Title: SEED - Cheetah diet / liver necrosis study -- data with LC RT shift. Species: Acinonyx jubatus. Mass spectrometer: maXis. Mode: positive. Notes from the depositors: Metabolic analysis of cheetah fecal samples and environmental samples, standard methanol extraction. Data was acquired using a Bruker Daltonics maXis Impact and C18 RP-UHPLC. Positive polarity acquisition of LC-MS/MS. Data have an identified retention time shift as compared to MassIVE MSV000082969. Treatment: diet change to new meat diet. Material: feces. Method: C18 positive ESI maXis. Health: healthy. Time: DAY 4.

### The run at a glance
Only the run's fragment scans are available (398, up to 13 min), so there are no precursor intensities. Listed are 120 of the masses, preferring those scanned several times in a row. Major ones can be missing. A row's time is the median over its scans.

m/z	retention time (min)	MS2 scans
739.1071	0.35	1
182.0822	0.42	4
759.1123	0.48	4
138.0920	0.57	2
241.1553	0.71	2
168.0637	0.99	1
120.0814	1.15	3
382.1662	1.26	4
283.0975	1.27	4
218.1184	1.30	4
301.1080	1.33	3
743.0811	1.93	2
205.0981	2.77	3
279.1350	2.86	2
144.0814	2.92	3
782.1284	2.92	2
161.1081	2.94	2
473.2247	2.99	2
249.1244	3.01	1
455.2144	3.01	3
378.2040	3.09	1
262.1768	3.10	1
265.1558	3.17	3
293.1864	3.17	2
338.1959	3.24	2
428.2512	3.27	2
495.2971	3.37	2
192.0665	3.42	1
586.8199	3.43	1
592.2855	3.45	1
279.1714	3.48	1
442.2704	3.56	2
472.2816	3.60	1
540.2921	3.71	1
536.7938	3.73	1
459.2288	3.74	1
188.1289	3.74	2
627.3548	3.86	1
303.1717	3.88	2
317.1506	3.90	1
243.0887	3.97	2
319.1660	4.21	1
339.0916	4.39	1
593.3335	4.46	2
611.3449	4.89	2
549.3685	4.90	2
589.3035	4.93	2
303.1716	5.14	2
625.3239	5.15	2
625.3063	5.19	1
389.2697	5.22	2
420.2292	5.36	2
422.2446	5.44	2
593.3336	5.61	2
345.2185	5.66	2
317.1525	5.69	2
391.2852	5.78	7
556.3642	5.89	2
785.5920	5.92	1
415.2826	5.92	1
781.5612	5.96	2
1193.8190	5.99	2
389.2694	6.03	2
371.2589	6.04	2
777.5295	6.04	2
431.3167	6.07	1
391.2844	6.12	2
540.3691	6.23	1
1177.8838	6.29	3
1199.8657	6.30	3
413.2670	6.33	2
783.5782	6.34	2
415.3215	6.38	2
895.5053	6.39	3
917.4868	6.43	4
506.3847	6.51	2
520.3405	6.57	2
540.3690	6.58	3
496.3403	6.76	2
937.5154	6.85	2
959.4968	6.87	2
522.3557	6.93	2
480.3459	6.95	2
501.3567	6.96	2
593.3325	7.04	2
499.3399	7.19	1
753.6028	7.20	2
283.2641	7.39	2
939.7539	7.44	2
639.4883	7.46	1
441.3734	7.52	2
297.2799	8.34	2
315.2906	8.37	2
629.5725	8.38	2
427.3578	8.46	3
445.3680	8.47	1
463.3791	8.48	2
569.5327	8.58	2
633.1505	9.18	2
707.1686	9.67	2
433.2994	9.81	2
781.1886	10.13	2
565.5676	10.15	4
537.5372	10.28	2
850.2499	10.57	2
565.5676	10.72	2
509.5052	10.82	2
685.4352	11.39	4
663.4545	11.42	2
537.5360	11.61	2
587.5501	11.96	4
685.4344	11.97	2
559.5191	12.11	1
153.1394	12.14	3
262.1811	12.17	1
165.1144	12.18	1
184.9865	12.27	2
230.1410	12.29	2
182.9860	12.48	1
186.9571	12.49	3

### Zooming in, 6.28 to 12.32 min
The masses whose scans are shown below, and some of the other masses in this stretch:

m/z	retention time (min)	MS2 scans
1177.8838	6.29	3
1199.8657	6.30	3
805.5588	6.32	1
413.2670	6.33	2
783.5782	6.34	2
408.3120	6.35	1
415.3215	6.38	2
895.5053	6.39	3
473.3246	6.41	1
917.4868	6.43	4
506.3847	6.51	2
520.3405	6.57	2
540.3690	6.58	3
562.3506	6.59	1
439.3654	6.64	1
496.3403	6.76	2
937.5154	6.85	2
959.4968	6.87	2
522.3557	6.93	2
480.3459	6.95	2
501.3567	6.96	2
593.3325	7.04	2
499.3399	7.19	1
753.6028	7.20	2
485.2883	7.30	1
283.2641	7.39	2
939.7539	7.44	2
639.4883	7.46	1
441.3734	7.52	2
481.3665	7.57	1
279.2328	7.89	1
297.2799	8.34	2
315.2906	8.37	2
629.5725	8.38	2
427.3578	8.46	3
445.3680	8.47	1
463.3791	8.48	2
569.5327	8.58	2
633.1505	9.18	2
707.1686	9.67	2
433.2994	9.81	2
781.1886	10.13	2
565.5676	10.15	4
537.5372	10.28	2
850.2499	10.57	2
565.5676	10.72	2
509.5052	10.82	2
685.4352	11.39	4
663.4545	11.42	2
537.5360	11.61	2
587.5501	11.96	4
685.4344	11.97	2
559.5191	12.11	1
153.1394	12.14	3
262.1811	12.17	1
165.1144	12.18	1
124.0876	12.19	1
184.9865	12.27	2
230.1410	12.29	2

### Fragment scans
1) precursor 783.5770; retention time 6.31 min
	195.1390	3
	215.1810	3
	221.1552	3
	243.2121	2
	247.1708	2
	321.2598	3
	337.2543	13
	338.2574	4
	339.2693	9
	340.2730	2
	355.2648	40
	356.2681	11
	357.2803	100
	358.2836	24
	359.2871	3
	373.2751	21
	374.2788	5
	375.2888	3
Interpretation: [M+H]+ of C48H78O8; a weak lead is CC(CCC(=O)O)C1CCC2C3C(O)CC4CC(OC(=O)CCC(C)C5CCC6C7C(O)CC8CC(O)CCC8(C)C7CC(O)C56C)CCC4(C)C3CCC12C or something close to it. (p = 0.52).
Fragment ions:
m/z 337.2543 C24H33O+
m/z 339.2693 C24H35O+
m/z 355.2648 C24H35O2+
m/z 357.2803 C24H37O2+
m/z 373.2751 C24H37O3+
Structure candidates for C48H78O8 [M+H]+, most likely first:
0.38 CC(CCC(=O)O)C1CCC2C3C(O)CC4CC(OC(=O)CCC(C)C5CCC6C7C(O)CC8CC(O)CCC8(C)C7CC(O)C56C)CCC4(C)C3CCC12C
0.10 CC(CCC(=O)OC1CCC2(C)C(C1)CC(O)C1C2CC(O)C2(C)C(C(C)CCC(=O)O)CCC12)C1CCC2C3CCC4CC(O)CCC4(C)C3CC(O)C12C
0.07 CC(CCC(=O)OC1CCC2(C)C(C1)CC(O)C1C2CC(O)C2(C)C(C(C)CCC(=O)O)CCC12)C1CCC2C3C(O)CC4CC(O)CCC4(C)C3CCC12C
0.45 other

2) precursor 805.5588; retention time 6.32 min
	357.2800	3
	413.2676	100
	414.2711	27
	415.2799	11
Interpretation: Elutes with scan 1, and together they fit one molecule, C48H78O8, as [M+H]+ there and [M+Na]+ here. [M+Na]+ of C48H78O8; a weak lead is CC(CCC(=O)O)C1CCC2C3C(O)CC4CC(OC(=O)CCC(C)C5CCC6C7C(O)CC8CC(O)CCC8(C)C7CC(O)C56C)CCC4(C)C3CCC12C or something close to it. Another ion of the same compound would help confirm this. (p = 0.51)

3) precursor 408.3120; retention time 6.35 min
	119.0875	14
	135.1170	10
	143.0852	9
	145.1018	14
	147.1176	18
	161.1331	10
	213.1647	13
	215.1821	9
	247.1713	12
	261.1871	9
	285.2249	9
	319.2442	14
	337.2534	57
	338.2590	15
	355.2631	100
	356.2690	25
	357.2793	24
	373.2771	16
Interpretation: [M+NH4]+ of C24H38O4; a weak lead is 7alpha-hydroxy-3-oxo-5beta-cholan-24-oate, CC(CCC(=O)O)C1CCC2C3C(O)CC4CC(=O)CCC4(C)C3CCC12C or something close to it. (p = 0.66). Likely class: Steroids and steroid derivatives.
Fragment ions:
m/z 135.1170 C10H15+
m/z 143.0852 C11H11+
m/z 145.1018 C11H13+
m/z 147.1176 C11H15+
m/z 161.1331 C12H17+
m/z 213.1647 C16H21+
m/z 247.1713 C16H23O2+
m/z 261.1871 C17H25O2+
m/z 319.2442 C24H31+
m/z 337.2534 C24H33O+
m/z 355.2631 C24H35O2+
m/z 373.2771 C24H37O3+
Structure candidates for C24H38O4 [M+NH4]+, most likely first:
0.40 7alpha-hydroxy-3-oxo-5beta-cholan-24-oate, CC(CCC(=O)O)C1CCC2C3C(O)CC4CC(=O)CCC4(C)C3CCC12C
0.24 12alpha-hydroxy-3-oxo-5beta-cholan-24-oate, CC(CCC(=O)O)C1CCC2C3CCC4CC(=O)CCC4(C)C3CC(O)C12C
0.06 3beta-Hydroxy-11-oxo-5beta-cholan-24-oic Acid, CC(CCC(=O)O)C1CCC2C3CCC4CC(O)CCC4(C)C3C(=O)CC12C
0.05 CC(CCC(=O)O)C1CCC2C3CC(=O)C4CC(O)CCC4(C)C3CCC12C
0.25 other

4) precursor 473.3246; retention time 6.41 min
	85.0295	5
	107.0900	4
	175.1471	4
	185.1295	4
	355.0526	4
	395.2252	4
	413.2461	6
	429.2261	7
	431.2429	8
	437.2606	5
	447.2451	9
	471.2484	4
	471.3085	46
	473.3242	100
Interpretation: Composition C27H46NaO5+; not identified further. A better scan would help confirm this.

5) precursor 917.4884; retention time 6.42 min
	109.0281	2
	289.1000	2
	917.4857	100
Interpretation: Tentative composition C47H74NaO16+. A better scan would help confirm this. (p = 0.74).
Fragment ions:
m/z 109.0281 C6H5O2+
m/z 917.4857 C47H74NaO16+ (precursor)

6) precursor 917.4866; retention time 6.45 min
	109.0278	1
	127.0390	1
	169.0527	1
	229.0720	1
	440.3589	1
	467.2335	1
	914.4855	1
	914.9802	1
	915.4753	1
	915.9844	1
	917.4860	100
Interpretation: Tentative composition C47H74NaO16+. A better scan would help confirm this.

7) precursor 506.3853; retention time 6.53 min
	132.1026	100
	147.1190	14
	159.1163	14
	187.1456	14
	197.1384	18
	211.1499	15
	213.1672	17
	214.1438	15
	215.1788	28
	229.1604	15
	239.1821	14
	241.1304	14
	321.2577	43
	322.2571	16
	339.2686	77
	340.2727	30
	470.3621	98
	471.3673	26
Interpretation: [M+H]+ of C30H51NO5; probably leucinodeoxycholic acid, CC(C)CC(NC(=O)CCC(C)C1CCC2C3CCC4CC(O)CCC4(C)C3CC(O)C12C)C(=O)O or a near isomer.

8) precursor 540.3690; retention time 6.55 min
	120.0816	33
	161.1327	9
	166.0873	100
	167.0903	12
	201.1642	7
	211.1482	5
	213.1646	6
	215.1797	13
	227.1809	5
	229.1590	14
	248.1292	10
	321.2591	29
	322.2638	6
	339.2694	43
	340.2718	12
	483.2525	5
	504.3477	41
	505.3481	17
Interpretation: Phe-DCA, C33H49NO5, [M+H]+, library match (level 2). SMILES CC(CCC(=O)NC(Cc1ccccc1)C(=O)O)C1CCC2C3CCC4CC(O)CCC4(C)C3CC(O)C12C Ambiguous: Phenylalanine conjugated chenodeoxycholic acid (CC(CCC(=O)NC(Cc1ccccc1)C(=O)O)C1CCC2C3C(O)CC4CC(O)CCC4(C)C3CCC12C) fits too.
Fragment ions:
m/z 120.0816 C8H10N+
m/z 161.1327 C12H17+
m/z 166.0873 C9H12NO2+
m/z 201.1642 C15H21+
m/z 211.1482 C16H19+
m/z 213.1646 C16H21+
m/z 215.1797 C16H23+
m/z 227.1809 C17H23+
m/z 229.1590 C16H21O+
m/z 248.1292 C14H18NO3+
m/z 321.2591 C24H33+
m/z 339.2694 C24H35O+
m/z 504.3477 C33H46NO3+

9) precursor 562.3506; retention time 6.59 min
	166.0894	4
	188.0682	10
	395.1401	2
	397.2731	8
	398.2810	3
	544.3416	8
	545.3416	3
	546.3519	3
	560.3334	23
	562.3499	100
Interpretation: Elutes with scan 8, and together they fit one molecule, C33H49NO5, as [M+H]+ there and [M+Na]+ here. The ion is then C33H49NNaO5+.

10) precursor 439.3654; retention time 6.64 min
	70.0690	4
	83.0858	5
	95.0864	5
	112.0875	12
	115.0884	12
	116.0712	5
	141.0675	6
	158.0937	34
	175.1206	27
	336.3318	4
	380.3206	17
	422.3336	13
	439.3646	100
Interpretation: A weak lead: FA 18:1 amide of arginine, C24H46N4O3, [M+H]+. (p = 0.51).
Fragment ions:
m/z 83.0858 C6H11+
m/z 95.0864 C7H11+
m/z 112.0875 C5H10N3+
m/z 116.0712 C5H10NO2+
m/z 141.0675 C6H9N2O2+
m/z 158.0937 C6H12N3O2+
m/z 175.1206 C6H15N4O2+
m/z 439.3646 C24H47N4O3+ (precursor)

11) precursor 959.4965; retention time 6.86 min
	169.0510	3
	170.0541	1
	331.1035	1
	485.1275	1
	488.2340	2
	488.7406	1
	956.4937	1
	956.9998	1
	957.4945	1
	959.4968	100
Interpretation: Likely formula C49H76O17 ([M+Na]+, ion C49H76NaO17+). (p = 0.82). Likely class: Prenol lipids. Another ion of the same compound would help confirm this.
Fragment ions:
m/z 169.0510 C8H9O4+

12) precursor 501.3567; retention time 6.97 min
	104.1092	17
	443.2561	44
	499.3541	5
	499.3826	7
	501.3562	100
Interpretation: Tentative composition C29H50NaO5+. A better scan would help confirm this.

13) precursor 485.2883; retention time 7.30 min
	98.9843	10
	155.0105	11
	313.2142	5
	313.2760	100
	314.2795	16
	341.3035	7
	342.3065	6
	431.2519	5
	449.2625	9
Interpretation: Likely the lipid LPG 16:0 (C22H45O9P, [M+H]+). (p = 0.88).
Fragment ions:
m/z 98.9843 H4O4P+
m/z 155.0105 C3H8O5P+
m/z 313.2142 C14H34O5P+
m/z 313.2760 C19H37O3+

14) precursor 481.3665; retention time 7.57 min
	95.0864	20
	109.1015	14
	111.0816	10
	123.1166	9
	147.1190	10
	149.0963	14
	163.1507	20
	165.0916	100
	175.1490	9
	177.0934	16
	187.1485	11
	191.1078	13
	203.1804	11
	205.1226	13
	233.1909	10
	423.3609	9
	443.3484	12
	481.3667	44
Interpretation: Likely formula C30H50O3 ([M+Na]+, ion C30H50NaO3+). A better scan would help confirm this. (p = 0.81).
Fragment ions:
m/z 95.0864 C7H11+
m/z 109.1015 C8H13+
m/z 111.0816 C7H11O+
m/z 123.1166 C9H15+
m/z 149.0963 C10H13O+
m/z 165.0916 C10H13O2+
m/z 175.1490 C13H19+
m/z 187.1485 C14H19+
m/z 191.1078 C12H15O2+
m/z 203.1804 C15H23+
m/z 205.1226 C13H17O2+
m/z 233.1909 C16H25O+
m/z 423.3609 C28H48NaO+
m/z 481.3667 C30H50NaO3+ (precursor)

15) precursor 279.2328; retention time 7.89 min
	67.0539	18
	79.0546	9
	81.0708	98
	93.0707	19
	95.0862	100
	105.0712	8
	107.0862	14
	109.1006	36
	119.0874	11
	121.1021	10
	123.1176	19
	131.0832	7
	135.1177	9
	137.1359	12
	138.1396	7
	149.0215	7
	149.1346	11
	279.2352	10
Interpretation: Likely the lipid FA 18:3 (C18H30O2, [M+H]+). (p = 0.81).
Fragment ions:
m/z 67.0539 C5H7+
m/z 79.0546 C6H7+
m/z 81.0708 C6H9+
m/z 93.0707 C7H9+
m/z 95.0862 C7H11+
m/z 105.0712 C8H9+
m/z 107.0862 C8H11+
m/z 109.1006 C8H13+
m/z 121.1021 C9H13+
m/z 123.1176 C9H15+
m/z 135.1177 C10H15+
m/z 279.2352 C18H31O2+ (precursor)

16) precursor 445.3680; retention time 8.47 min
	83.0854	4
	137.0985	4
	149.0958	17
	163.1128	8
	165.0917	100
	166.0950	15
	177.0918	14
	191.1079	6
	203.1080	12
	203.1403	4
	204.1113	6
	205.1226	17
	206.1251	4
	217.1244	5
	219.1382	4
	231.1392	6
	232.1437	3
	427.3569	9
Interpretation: Composition C29H49O3+; not identified further. (p = 1.00). Likely class: Prenol lipids.
Fragment ions:
m/z 149.0958 C10H13O+
m/z 163.1128 C11H15O+
m/z 165.0917 C10H13O2+
m/z 177.0918 C11H13O2+
m/z 191.1079 C12H15O2+
m/z 203.1080 C13H15O2+
m/z 205.1226 C13H17O2+
m/z 217.1244 C14H17O2+
m/z 219.1382 C14H19O2+
m/z 231.1392 C15H19O2+
m/z 427.3569 C29H47O2+

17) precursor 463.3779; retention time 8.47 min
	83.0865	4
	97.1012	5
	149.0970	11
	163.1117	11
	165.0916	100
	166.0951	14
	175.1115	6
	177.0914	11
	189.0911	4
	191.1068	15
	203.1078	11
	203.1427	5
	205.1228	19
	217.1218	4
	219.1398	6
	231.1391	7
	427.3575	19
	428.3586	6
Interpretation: Likely formula C29H50O4 ([M+H]+, ion C29H51O4+). (p = 0.98). Likely class: Prenol lipids.
Fragment ions:
m/z 83.0865 C6H11+
m/z 97.1012 C7H13+
m/z 149.0970 C10H13O+
m/z 163.1117 C11H15O+
m/z 165.0916 C10H13O2+
m/z 175.1115 C12H15O+
m/z 177.0914 C11H13O2+
m/z 191.1068 C12H15O2+
m/z 203.1078 C13H15O2+
m/z 203.1427 C14H19O+
m/z 205.1228 C13H17O2+
m/z 219.1398 C14H19O2+
m/z 231.1391 C15H19O2+
m/z 427.3575 C29H47O2+
Structure candidates for C29H50O4 [M+H]+, most likely first:
0.22 Cc1c(C)c2c(c(C)c1O)CCC(C)(CCCC(C)CCCC(C)(O)CCCC(C)(C)O)O2
0.05 Cc1c(C)c2c(c(C)c1O)CCC(C)(CCCC(C)CC(O)CC(C)CCCC(C)(C)O)O2
0.04 CC1=C(C)C(=O)C(CCC(C)(O)CCCC(C)CCCC(C)CCCC(C)CO)=C(C)C1=O
0.69 other

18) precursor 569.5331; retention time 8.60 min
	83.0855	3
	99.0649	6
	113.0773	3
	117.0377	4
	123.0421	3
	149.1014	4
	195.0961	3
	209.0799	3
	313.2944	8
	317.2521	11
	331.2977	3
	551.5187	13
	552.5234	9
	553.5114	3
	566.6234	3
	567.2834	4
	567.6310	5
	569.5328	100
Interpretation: Tentative composition C39H69O2+. A better scan would help confirm this.

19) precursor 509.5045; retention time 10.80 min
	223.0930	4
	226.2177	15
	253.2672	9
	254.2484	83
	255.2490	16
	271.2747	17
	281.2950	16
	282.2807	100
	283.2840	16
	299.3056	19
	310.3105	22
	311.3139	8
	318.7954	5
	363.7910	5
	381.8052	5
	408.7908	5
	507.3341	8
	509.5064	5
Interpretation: Likely formula C32H64N2O2 ([M+H]+, ion C32H65N2O2+). (p = 0.94). Likely class: Fatty Acyls.
Fragment ions:
m/z 226.2177 C14H28NO+
m/z 254.2484 C16H32NO+
m/z 271.2747 C16H35N2O+
m/z 281.2950 C18H37N2+
m/z 282.2807 C18H36NO+
m/z 299.3056 C18H39N2O+
m/z 310.3105 C20H40NO+
m/z 509.5064 C32H65N2O2+ (precursor)
Structure candidates for C32H64N2O2 [M+H]+, most likely first:
0.50 N-[2-(tetradecanoylamino)ethyl]hexadecanamide, CCCCCCCCCCCCCCCC(=O)NCCNC(=O)CCCCCCCCCCCCC
0.50 other

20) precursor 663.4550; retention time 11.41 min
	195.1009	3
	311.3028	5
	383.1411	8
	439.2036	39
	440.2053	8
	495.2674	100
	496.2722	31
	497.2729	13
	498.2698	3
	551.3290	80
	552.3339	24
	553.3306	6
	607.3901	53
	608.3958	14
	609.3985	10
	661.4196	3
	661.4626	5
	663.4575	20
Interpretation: Level 2: Tris(2,4-di-tert-butylphenyl)phosphate | C42H63O4P | [M+H]+ | c1cc(C(C)(C)C)cc(C(C)(C)C)c1OP(=O)(Oc1ccc(C(C)(C)C)cc1C(C)(C)C)Oc1ccc(C(C)(C)C)cc1C(C)(C)C. Belongs to Organic acids and derivatives > Organic phosphoric acids and derivatives.
Fragment ions:
m/z 383.1411 C22H24O4P+
m/z 439.2036 C26H32O4P+
m/z 495.2674 C30H40O4P+
m/z 551.3290 C34H48O4P+
m/z 607.3901 C38H56O4P+
m/z 663.4575 C42H64O4P+ (precursor)

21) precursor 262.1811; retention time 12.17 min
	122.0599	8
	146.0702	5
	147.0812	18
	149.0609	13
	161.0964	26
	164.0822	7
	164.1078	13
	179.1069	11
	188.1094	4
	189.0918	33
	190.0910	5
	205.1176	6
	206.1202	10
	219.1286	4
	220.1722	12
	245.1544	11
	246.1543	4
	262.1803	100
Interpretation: Composition C16H24NO2+; not identified further. (p = 1.00).
Fragment ions:
m/z 122.0599 C7H8NO+
m/z 147.0812 C10H11O+
m/z 149.0609 C9H9O2+
m/z 161.0964 C11H13O+
m/z 164.1078 C10H14NO+
m/z 179.1069 C11H15O2+
m/z 189.0918 C12H13O2+
m/z 245.1544 C16H21O2+
m/z 262.1803 C16H24NO2+ (precursor)

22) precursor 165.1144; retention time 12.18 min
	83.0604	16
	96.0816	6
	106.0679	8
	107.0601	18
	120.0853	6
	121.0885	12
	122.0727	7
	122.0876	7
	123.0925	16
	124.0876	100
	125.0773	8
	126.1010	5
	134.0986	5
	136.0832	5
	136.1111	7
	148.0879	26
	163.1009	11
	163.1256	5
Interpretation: Composition C8H13N4+; not identified further. (p = 1.00).
Fragment ions:
m/z 83.0604 C4H7N2+
m/z 96.0816 C6H10N+
m/z 107.0601 C6H7N2+
m/z 122.0727 C6H8N3+
m/z 123.0925 C7H11N2+
m/z 124.0876 C6H10N3+
m/z 148.0879 C8H10N3+

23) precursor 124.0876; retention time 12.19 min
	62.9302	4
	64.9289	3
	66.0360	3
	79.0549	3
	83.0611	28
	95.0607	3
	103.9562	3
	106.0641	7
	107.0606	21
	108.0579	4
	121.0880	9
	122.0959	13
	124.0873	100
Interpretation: Composition C6H10N3+; not identified further. (p = 1.00). Likely class: Diazines.
Fragment ions:
m/z 83.0611 C4H7N2+
m/z 95.0607 C5H7N2+
m/z 107.0606 C6H7N2+
m/z 124.0873 C6H10N3+ (precursor)

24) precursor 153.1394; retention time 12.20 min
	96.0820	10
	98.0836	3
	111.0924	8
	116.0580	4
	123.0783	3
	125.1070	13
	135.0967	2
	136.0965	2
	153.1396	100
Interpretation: Composition C9H17N2+; not identified further. (p = 1.00). Likely class: Azepanes.
Fragment ions:
m/z 96.0820 C6H10N+
m/z 111.0924 C6H11N2+
m/z 125.1070 C7H13N2+
m/z 153.1396 C9H17N2+ (precursor)

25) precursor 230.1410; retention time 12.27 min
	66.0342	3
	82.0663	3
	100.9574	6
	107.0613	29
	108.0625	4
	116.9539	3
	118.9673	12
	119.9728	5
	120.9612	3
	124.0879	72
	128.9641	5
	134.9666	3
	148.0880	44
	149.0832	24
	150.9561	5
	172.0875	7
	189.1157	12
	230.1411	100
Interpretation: Composition C12H16N5+; not identified further. (p = 1.00). Likely class: Diazines.
Fragment ions:
m/z 66.0342 C4H4N+
m/z 82.0663 C5H8N+
m/z 107.0613 C6H7N2+
m/z 124.0879 C6H10N3+
m/z 148.0880 C8H10N3+
m/z 149.0832 C7H9N4+
m/z 172.0875 C10H10N3+
m/z 230.1411 C12H16N5+ (precursor)

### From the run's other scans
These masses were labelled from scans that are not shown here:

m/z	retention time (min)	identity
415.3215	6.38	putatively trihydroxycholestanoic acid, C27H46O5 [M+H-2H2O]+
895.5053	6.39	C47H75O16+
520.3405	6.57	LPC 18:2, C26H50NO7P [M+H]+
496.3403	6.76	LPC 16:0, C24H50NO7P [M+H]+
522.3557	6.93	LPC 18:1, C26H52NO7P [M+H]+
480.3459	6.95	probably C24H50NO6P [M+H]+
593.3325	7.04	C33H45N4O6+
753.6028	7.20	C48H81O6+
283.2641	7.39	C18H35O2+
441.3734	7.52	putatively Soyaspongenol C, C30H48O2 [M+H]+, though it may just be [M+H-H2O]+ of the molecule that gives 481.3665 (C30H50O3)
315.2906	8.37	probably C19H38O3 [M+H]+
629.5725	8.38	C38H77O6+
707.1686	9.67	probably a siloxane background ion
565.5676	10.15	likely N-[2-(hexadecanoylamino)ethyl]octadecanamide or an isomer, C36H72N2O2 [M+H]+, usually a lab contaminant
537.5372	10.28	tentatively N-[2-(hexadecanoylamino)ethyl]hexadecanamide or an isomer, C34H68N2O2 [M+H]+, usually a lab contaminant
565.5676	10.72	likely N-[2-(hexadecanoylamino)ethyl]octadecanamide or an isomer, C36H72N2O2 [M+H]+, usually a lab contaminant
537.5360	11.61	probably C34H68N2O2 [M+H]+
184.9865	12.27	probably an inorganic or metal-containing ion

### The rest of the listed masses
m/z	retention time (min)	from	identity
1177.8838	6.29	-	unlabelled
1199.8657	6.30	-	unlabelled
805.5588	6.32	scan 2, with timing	probably [M+Na]+ of the molecule that gives 783.5782 (C48H78O8)
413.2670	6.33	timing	probably [M+Na]+ of the molecule that gives 408.3120 (tentatively 7alpha-hydroxy-3-oxo-5beta-cholan-24-oate or an isomer)
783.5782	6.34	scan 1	tentatively CC(CCC(=O)O)C1CCC2C3C(O)CC4CC(OC(=O)CCC(C)C5CCC6C7C(O)CC8CC(O)CCC8(C)C7CC(O)C56C)CCC4(C)C3CCC12C or an isomer, C48H78O8 [M+H]+
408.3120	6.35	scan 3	tentatively 7alpha-hydroxy-3-oxo-5beta-cholan-24-oate or an isomer, C24H38O4 [M+NH4]+
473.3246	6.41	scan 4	probably C27H46NaO5+
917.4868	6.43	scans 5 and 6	tentatively C47H74NaO16+
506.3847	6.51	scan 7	likely leucinodeoxycholic acid or an isomer, C30H51NO5 [M+H]+
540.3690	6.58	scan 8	putatively Phe-DCA or an isomer, C33H49NO5 [M+H]+
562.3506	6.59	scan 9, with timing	probably [M+Na]+ of the molecule that gives 540.3690 (putatively Phe-DCA or an isomer)
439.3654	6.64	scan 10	tentatively FA 18:1 amide of arginine, C24H46N4O3 [M+H]+
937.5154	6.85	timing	probably [M+H]+ of the molecule that gives 959.4968 (C49H76O17)
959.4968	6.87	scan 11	probably C49H76O17 [M+Na]+
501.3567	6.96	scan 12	tentatively C29H50NaO5+
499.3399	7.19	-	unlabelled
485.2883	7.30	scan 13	likely LPG 16:0, C22H45O9P [M+H]+
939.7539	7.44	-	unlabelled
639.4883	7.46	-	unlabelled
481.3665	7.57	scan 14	probably C30H50O3 [M+Na]+
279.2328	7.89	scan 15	likely FA 18:3, C18H30O2 [M+H]+
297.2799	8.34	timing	probably [M+H-H2O]+ of the molecule that gives 315.2906 (C19H38O3)
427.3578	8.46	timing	probably [M+H-2H2O]+ of the molecule that gives 463.3791 (C29H50O4)
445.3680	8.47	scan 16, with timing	probably [M+H-H2O]+ of the molecule that gives 463.3791 (C29H50O4)
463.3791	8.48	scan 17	probably C29H50O4 [M+H]+
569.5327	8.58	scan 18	tentatively C39H69O2+
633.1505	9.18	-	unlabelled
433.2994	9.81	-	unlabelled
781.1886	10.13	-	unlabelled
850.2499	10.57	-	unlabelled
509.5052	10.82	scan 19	probably C32H64N2O2 [M+H]+
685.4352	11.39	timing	probably [M+Na]+ of the molecule that gives 663.4545 (putatively Tris(2,4-di-tert-butylphenyl)phosphate), usually a lab contaminant
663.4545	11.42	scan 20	putatively Tris(2,4-di-tert-butylphenyl)phosphate, C42H63O4P [M+H]+, usually a lab contaminant
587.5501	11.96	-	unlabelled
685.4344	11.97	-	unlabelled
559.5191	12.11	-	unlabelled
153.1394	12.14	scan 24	C9H17N2+
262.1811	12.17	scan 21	C16H24NO2+
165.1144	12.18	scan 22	C8H13N4+
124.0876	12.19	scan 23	C6H10N3+
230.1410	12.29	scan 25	C12H16N5+

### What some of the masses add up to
- At 6.34 min, 2 masses probably come from one molecule, tentatively CC(CCC(=O)O)C1CCC2C3C(O)CC4CC(OC(=O)CCC(C)C5CCC6C7C(O)CC8CC(O)CCC8(C)C7CC(O)C56C)CCC4(C)C3CCC12C or an isomer (C48H78O8): 783.5782 [M+H]+ and 805.5588 [M+Na]+.
- At 6.35 min, 2 masses probably come from one molecule, tentatively 7alpha-hydroxy-3-oxo-5beta-cholan-24-oate or an isomer (C24H38O4): 408.3120 [M+NH4]+ and 413.2670 [M+Na]+.
- At 6.58 min, 2 masses probably come from one molecule, putatively Phe-DCA or an isomer (C33H49NO5): 540.3690 [M+H]+ and 562.3506 [M+Na]+.
- At 6.87 min, 2 masses probably come from one molecule, C49H76O17: 959.4968 [M+Na]+ and 937.5154 [M+H]+.
- At 8.37 min, 2 masses probably come from one molecule, C19H38O3: 315.2906 [M+H]+ and 297.2799 [M+H-H2O]+.
- At 8.48 min, 3 masses probably come from one molecule, C29H50O4: 463.3791 [M+H]+, 445.3680 [M+H-H2O]+ and 427.3578 [M+H-2H2O]+.
- At 11.42 min, 2 masses probably come from one molecule, putatively Tris(2,4-di-tert-butylphenyl)phosphate (C42H63O4P), usually a lab contaminant: 663.4545 [M+H]+ and 685.4352 [M+Na]+.